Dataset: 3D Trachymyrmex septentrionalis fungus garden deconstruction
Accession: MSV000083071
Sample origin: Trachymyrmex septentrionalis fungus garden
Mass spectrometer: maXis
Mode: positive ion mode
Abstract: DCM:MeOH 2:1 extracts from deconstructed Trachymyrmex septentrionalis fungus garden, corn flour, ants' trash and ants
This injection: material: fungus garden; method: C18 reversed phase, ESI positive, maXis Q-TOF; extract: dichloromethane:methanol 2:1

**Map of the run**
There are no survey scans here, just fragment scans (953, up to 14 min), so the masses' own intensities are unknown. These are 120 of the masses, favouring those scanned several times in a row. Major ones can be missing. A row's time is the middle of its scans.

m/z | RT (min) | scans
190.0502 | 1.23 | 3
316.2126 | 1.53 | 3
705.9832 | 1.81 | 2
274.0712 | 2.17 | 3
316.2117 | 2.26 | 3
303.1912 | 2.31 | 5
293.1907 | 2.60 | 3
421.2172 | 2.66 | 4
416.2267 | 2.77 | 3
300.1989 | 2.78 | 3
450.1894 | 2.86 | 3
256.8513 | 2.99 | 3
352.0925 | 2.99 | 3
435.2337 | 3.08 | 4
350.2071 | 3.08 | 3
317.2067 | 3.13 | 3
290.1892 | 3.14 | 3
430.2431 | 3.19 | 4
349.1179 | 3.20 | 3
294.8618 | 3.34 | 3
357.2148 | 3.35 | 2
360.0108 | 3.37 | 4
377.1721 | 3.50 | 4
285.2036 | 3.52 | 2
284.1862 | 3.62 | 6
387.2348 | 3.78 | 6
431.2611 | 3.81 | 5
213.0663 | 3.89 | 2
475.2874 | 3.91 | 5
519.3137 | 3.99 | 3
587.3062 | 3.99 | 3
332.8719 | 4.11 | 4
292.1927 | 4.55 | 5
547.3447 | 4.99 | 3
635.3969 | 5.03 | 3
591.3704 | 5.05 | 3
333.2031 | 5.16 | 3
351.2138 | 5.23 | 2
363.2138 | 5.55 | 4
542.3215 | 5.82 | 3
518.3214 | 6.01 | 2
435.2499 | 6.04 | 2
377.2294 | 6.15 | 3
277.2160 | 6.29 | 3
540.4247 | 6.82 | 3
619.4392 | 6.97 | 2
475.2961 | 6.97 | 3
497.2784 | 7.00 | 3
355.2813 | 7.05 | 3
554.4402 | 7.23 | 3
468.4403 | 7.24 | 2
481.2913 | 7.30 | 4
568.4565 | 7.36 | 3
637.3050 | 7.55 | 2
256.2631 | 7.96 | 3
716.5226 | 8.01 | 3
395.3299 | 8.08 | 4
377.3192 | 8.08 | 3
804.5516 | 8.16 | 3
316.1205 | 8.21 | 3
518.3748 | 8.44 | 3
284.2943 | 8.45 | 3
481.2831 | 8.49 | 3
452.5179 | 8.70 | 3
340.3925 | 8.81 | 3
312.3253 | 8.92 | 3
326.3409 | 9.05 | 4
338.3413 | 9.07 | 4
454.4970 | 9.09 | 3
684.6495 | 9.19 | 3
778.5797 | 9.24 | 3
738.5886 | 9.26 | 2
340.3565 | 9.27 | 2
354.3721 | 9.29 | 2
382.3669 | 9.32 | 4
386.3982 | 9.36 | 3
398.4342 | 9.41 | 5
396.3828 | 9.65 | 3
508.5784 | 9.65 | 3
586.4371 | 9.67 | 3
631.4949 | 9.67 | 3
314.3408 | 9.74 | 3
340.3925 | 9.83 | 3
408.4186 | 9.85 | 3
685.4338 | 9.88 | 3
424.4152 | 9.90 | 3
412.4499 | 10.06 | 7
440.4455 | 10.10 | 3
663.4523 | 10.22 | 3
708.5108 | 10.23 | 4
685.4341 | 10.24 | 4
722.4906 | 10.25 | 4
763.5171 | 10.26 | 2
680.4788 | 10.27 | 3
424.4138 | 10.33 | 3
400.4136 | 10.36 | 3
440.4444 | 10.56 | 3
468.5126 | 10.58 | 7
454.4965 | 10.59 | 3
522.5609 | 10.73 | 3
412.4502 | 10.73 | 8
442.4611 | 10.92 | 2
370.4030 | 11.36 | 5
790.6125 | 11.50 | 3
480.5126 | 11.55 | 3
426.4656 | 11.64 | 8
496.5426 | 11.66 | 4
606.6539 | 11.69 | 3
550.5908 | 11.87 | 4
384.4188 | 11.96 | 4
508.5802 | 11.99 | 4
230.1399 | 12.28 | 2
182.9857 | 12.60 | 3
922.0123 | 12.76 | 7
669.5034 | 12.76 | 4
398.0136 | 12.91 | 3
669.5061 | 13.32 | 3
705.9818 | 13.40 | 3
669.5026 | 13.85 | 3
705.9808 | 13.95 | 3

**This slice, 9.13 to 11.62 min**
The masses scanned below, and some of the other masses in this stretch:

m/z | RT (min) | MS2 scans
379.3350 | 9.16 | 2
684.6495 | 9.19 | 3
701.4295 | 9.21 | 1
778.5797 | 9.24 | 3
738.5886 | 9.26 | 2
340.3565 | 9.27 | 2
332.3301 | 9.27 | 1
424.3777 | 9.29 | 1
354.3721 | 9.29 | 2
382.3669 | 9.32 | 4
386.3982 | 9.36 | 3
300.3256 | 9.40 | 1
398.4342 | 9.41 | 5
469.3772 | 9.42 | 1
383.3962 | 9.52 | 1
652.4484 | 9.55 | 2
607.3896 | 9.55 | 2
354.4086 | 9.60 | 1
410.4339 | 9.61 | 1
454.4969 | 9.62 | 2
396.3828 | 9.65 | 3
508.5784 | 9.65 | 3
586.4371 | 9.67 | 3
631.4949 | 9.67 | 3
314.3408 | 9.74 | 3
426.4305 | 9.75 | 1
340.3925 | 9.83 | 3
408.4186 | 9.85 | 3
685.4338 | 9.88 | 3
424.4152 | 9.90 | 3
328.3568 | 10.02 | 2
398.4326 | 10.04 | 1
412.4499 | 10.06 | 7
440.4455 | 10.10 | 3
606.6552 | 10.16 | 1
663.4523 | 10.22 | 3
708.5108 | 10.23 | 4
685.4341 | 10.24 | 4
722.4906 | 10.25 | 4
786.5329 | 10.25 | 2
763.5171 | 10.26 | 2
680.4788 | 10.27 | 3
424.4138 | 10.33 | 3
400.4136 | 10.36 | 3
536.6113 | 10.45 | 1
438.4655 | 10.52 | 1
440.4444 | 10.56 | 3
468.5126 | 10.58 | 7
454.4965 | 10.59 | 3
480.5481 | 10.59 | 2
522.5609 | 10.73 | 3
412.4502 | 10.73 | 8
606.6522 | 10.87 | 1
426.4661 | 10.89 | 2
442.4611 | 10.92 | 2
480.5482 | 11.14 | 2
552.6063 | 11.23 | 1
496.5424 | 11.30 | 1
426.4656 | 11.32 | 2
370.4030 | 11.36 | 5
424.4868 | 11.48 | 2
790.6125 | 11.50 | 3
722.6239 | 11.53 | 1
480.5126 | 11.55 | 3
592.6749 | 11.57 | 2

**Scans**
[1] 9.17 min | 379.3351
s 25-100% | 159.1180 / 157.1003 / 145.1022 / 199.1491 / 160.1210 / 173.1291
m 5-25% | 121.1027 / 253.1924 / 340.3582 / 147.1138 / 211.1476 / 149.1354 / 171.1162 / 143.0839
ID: Composition C28H43+; not identified further. This scan alone may not settle the call.

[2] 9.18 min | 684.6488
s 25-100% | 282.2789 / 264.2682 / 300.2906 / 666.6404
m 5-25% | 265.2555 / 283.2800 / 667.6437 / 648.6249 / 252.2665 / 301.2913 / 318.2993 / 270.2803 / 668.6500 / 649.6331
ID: A weak lead: Cer 42:0;O4, C42H85NO5, [M+H]+. Estimated probability 0.53.
Peaks:
666.6404: C42H84NO4+ (loss of H2O)
318.2993: C18H40NO3+
300.2906: C18H38NO2+
282.2789: C18H36NO+
270.2803: C17H36NO+
264.2682: C18H34N+

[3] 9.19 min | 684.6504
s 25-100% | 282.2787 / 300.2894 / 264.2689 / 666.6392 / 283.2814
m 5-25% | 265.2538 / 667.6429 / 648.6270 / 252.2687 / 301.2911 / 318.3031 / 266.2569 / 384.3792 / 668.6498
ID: A weak lead: Cer 42:0;O4, C42H85NO5, [M+H]+. Estimated probability 0.53.
Peaks:
666.6392: C42H84NO4+ (loss of H2O)
648.6270: C42H82NO3+ (loss of 2 H2O)
318.3031: C18H40NO3+
300.2894: C18H38NO2+
282.2787: C18H36NO+
265.2538: C18H33O+
264.2689: C18H34N+
252.2687: C17H34N+

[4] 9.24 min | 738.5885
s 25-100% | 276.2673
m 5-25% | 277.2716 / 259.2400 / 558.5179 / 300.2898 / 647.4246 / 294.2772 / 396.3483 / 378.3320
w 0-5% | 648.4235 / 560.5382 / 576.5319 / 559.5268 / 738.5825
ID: Composition C43H80NO8+; not identified further. This scan alone may not settle the call.

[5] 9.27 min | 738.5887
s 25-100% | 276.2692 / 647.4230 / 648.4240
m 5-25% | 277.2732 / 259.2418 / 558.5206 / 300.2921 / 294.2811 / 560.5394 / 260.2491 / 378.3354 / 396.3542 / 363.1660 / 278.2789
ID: Composition C43H80NO8+; not identified further. Estimated probability 0.91. Likely class: Sphingolipids.
Peaks:
560.5394: C37H70NO2+
300.2921: C18H38NO2+
294.2811: C19H36NO+
276.2692: C19H34N+
259.2418: C19H31+

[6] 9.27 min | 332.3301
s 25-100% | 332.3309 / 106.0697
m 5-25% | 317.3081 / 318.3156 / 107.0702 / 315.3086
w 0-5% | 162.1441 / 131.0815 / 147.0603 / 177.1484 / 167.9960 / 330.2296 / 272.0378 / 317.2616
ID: Composition C23H42N+; not identified further.

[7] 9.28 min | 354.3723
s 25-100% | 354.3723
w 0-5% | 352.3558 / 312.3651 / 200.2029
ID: Likely formula C23H47NO ([M+H]+, ion C23H48NO+). Estimated probability 0.97.
Peaks:
354.3723: C23H48NO+ (precursor)
312.3651: C21H46N+ (loss of C2H2O)
200.2029: C12H26NO+
Ranked candidates for C23H47NO [M+H]+:
N-undecyldodecanamide, CCCCCCCCCCCNC(=O)CCCCCCCCCCC: 5%
CCCCCCCCCCCCCCCCCCCCCNC(C)=O (in silico): 5%
N-icosyl-N-methylacetamide, CCCCCCCCCCCCCCCCCCCCN(C)C(C)=O: 3%
none of these: 87%

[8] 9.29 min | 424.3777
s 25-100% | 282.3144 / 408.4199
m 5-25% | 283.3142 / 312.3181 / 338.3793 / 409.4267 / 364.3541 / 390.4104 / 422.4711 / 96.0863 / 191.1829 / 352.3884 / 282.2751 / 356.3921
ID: Best ion formula, uncertain: C26H50NO3+. Much of the strong signal is not assigned to this ion.

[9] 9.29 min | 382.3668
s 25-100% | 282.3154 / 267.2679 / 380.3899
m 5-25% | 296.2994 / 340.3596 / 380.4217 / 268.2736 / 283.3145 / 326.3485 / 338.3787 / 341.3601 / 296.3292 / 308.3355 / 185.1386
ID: Best ion formula, uncertain: C24H48NO2+. Estimated probability 0.83.
Peaks:
340.3596: C22H46NO+ (loss of C2H2O)
338.3787: C23H48N+ (loss of CO2)
282.3154: C19H40N+
267.2679: C18H35O+

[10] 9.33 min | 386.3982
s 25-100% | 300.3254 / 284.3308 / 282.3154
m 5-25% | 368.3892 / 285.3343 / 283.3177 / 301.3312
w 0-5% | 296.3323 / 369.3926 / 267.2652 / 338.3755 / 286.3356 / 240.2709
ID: Likely formula C24H51NO2 ([M+H]+, ion C24H52NO2+). Estimated probability 0.72.
Peaks:
368.3892: C24H50NO+ (loss of H2O)
300.3254: C19H42NO+ (loss of C5H10O)
284.3308: C19H42N+
282.3154: C19H40N+

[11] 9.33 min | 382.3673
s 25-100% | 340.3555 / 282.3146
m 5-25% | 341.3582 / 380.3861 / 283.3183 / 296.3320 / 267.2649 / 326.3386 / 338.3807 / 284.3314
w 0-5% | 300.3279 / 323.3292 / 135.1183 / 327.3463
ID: Composition C24H48NO2+; not identified further. This scan alone may not settle the call.

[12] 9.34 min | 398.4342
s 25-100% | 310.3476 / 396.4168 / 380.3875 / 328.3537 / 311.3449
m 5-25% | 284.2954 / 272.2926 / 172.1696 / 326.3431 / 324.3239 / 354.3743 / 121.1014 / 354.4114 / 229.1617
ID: Best ion formula, uncertain: C26H56NO+.

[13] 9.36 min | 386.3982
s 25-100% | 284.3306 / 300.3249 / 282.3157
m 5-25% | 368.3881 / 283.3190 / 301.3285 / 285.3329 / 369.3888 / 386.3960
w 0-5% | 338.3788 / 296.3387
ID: Likely formula C24H51NO2 ([M+H]+, ion C24H52NO2+). Estimated probability 0.72.
Peaks:
368.3881: C24H50NO+ (loss of H2O)
284.3306: C19H42N+
282.3157: C19H40N+

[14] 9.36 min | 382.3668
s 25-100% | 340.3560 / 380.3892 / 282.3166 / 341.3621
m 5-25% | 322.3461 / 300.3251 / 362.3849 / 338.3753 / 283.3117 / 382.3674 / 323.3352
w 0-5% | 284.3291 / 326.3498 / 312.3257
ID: Composition C24H48NO2+; not identified further. This scan alone may not settle the call.

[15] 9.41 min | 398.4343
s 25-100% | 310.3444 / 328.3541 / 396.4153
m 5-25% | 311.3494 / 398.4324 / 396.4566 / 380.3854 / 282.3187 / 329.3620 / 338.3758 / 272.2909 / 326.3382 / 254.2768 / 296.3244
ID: Best ion formula, uncertain: C26H56NO+. This scan alone may not settle the call.

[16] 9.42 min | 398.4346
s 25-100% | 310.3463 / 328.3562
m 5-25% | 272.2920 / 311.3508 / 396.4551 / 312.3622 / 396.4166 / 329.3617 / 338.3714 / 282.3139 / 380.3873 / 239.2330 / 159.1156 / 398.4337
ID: Best ion formula, uncertain: C26H56NO+.

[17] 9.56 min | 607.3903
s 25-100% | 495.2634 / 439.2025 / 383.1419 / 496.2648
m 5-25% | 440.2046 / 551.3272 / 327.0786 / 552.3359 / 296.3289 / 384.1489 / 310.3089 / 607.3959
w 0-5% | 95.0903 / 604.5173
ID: Best ion formula, uncertain: C38H56O4P+. This scan alone may not settle the call.

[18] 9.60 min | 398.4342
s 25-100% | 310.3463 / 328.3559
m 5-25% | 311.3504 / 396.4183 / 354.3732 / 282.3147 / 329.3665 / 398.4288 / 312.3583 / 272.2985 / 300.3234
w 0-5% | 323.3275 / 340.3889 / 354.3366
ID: Composition C26H56NO+; not identified further. This scan alone may not settle the call. Estimated probability 0.92.
Peaks:
354.3732: C23H48NO+ (loss of C3H8)
310.3463: C21H44N+ (loss of C5H12O)
282.3147: C19H40N+

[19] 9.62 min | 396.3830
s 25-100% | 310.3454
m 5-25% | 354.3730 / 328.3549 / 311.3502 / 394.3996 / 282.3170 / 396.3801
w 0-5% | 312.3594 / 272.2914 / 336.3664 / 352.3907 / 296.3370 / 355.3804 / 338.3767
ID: Best ion formula, uncertain: C25H50NO2+. This scan alone may not settle the call.

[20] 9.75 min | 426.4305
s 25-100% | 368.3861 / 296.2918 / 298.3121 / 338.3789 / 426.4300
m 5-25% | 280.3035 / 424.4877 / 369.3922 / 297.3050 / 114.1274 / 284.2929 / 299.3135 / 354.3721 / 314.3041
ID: Best ion formula, uncertain: C27H56NO2+. This scan alone may not settle the call.

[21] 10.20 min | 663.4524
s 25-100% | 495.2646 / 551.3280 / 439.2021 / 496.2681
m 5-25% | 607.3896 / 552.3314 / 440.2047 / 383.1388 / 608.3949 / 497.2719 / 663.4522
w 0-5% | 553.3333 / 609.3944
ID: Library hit: Tris(2,4-di-tert-butylphenyl)phosphate; C42H63O4P; [M+H]+; CC(C)(C)c1ccc(OP(=O)(Oc2ccc(C(C)(C)C)cc2C(C)(C)C)Oc2ccc(C(C)(C)C)cc2C(C)(C)C)c(C(C)(C)C)c1. A positional isomer or stereoisomer could give the same spectrum. Compound class: Organic phosphoric acids and derivatives.
Peaks:
663.4522: C42H64O4P+ (precursor)
607.3896: C38H56O4P+ (loss of C4H8)
551.3280: C34H48O4P+
495.2646: C30H40O4P+
439.2021: C26H32O4P+

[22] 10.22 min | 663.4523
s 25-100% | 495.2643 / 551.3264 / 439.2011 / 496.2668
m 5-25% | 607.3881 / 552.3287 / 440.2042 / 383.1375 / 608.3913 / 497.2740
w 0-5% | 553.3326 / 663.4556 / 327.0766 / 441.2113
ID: Tris(2,4-di-tert-butylphenyl)phosphate, C42H63O4P, [M+H]+, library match (level 2). SMILES CC(C)(C)c1ccc(OP(=O)(Oc2ccc(C(C)(C)C)cc2C(C)(C)C)Oc2ccc(C(C)(C)C)cc2C(C)(C)C)c(C(C)(C)C)c1. Class: Organic acids and derivatives / Organic phosphoric acids and derivatives.
Peaks:
663.4556: C42H64O4P+ (precursor)
495.2643: C30H40O4P+

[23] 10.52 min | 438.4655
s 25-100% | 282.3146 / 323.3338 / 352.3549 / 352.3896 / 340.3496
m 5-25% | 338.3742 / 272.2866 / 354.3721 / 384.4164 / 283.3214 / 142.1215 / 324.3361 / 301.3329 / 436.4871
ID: Best ion formula, uncertain: C29H60NO+.

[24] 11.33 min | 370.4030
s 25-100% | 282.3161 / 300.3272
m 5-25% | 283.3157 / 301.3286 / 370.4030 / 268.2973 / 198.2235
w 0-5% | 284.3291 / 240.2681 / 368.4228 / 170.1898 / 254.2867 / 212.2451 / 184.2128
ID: Composition C24H52NO+; not identified further. Estimated probability 0.99. Likely class: Organonitrogen compounds.
Peaks:
370.4030: C24H52NO+ (precursor)
300.3272: C19H42NO+ (loss of C5H10)
282.3161: C19H40N+ (loss of C5H12O)
240.2681: C16H34N+
198.2235: C13H28N+

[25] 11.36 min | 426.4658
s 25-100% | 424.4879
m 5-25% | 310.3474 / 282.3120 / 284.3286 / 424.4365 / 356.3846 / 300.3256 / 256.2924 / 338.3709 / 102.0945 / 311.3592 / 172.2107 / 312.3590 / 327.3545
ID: Best ion formula, uncertain: C28H60NO+. This scan alone may not settle the call. Much of the strong signal is not assigned to this ion.

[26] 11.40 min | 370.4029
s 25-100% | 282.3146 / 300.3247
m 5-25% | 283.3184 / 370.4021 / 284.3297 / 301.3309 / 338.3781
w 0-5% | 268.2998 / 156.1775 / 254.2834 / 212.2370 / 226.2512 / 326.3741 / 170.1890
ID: Best ion formula, uncertain: C24H52NO+. This scan alone may not settle the call. Estimated probability 0.75.
Peaks:
370.4021: C24H52NO+ (precursor)
338.3781: C23H48N+ (loss of CH4O)
282.3146: C19H40N+ (loss of C5H12O)
268.2998: C18H38N+

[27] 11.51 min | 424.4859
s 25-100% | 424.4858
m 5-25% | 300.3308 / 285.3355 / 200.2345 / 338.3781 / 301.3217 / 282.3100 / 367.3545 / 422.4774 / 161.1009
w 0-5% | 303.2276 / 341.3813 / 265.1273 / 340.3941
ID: Best ion formula, uncertain: C29H62N+. This scan alone may not settle the call.

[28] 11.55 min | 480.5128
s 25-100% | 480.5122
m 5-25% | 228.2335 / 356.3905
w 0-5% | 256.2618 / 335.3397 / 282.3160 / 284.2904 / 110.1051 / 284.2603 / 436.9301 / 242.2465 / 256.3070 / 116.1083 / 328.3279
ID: Likely formula C32H65NO ([M+H]+, ion C32H66NO+).

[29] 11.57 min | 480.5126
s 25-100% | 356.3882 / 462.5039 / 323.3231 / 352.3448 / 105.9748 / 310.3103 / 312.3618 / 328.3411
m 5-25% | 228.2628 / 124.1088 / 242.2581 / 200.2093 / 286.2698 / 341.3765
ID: Best ion formula, uncertain: C32H66NO+.

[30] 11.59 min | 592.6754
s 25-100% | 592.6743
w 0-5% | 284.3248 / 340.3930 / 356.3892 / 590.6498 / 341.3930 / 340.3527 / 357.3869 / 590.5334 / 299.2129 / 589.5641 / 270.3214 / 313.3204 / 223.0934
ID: Composition C41H86N+; not identified further. This scan alone may not settle the call.

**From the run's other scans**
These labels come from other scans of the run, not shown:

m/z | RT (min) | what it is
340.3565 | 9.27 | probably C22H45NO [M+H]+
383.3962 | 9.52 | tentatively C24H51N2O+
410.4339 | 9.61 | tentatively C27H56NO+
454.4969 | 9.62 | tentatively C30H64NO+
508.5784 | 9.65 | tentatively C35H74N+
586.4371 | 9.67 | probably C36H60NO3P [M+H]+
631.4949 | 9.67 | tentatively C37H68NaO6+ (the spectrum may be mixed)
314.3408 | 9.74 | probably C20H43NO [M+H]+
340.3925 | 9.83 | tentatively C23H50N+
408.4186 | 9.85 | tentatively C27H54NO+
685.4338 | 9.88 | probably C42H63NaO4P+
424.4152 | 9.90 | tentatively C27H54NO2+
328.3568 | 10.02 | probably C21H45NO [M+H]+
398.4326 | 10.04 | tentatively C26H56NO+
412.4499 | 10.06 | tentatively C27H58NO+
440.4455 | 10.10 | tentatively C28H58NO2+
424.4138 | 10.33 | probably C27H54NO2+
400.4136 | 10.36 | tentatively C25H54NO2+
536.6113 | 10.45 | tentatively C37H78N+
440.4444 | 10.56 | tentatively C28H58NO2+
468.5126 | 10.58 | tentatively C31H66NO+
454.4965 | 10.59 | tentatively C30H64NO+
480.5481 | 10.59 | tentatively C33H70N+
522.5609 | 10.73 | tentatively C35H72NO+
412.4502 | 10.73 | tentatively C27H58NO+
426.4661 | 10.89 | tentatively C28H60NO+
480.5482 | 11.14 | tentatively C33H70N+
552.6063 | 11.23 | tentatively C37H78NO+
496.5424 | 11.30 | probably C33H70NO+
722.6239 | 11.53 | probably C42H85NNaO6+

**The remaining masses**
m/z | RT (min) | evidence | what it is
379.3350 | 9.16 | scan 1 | probably C28H43+
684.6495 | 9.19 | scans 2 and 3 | tentatively Cer 42:0;O4, C42H85NO5 [M+H]+
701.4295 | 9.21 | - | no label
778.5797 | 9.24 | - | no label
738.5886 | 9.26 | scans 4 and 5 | probably C43H80NO8+
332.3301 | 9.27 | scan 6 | probably C23H42N+
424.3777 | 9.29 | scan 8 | tentatively C26H50NO3+ (the spectrum may be mixed)
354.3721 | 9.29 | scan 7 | probably C23H47NO [M+H]+
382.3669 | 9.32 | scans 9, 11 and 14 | tentatively C24H48NO2+
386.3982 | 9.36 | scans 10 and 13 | probably C24H51NO2 [M+H]+
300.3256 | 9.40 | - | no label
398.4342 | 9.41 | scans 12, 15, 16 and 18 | tentatively C26H56NO+
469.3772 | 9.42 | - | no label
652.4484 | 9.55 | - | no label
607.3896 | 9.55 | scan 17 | tentatively C38H56O4P+
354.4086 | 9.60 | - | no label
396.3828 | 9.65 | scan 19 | tentatively C25H50NO2+
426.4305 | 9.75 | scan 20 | tentatively C27H56NO2+
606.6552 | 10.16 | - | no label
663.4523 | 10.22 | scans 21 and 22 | putatively Tris(2,4-di-tert-butylphenyl)phosphate, C42H63O4P [M+H]+, usually a lab contaminant
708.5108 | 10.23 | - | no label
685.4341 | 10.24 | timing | probably [M+Na]+ of the molecule that gives 663.4523 (putatively Tris(2,4-di-tert-butylphenyl)phosphate), usually a lab contaminant
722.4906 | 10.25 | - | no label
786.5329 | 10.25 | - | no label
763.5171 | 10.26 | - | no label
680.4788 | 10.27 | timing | probably [M+NH4]+ of the molecule that gives 663.4523 (putatively Tris(2,4-di-tert-butylphenyl)phosphate), usually a lab contaminant
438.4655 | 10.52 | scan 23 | tentatively C29H60NO+
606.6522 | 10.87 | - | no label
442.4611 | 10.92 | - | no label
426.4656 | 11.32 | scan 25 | tentatively C28H60NO+ (the spectrum may be mixed)
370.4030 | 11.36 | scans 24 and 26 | C24H52NO+
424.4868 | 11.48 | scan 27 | tentatively C29H62N+
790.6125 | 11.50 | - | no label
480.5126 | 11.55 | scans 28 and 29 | probably C32H65NO [M+H]+
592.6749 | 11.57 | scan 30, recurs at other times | probably C41H86N+ (perhaps background, or a peak's tail)

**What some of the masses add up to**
- At 10.22 min, 3 masses probably come from one molecule, putatively Tris(2,4-di-tert-butylphenyl)phosphate (C42H63O4P), usually a lab contaminant: 663.4523 [M+H]+, 685.4341 [M+Na]+ and 680.4788 [M+NH4]+.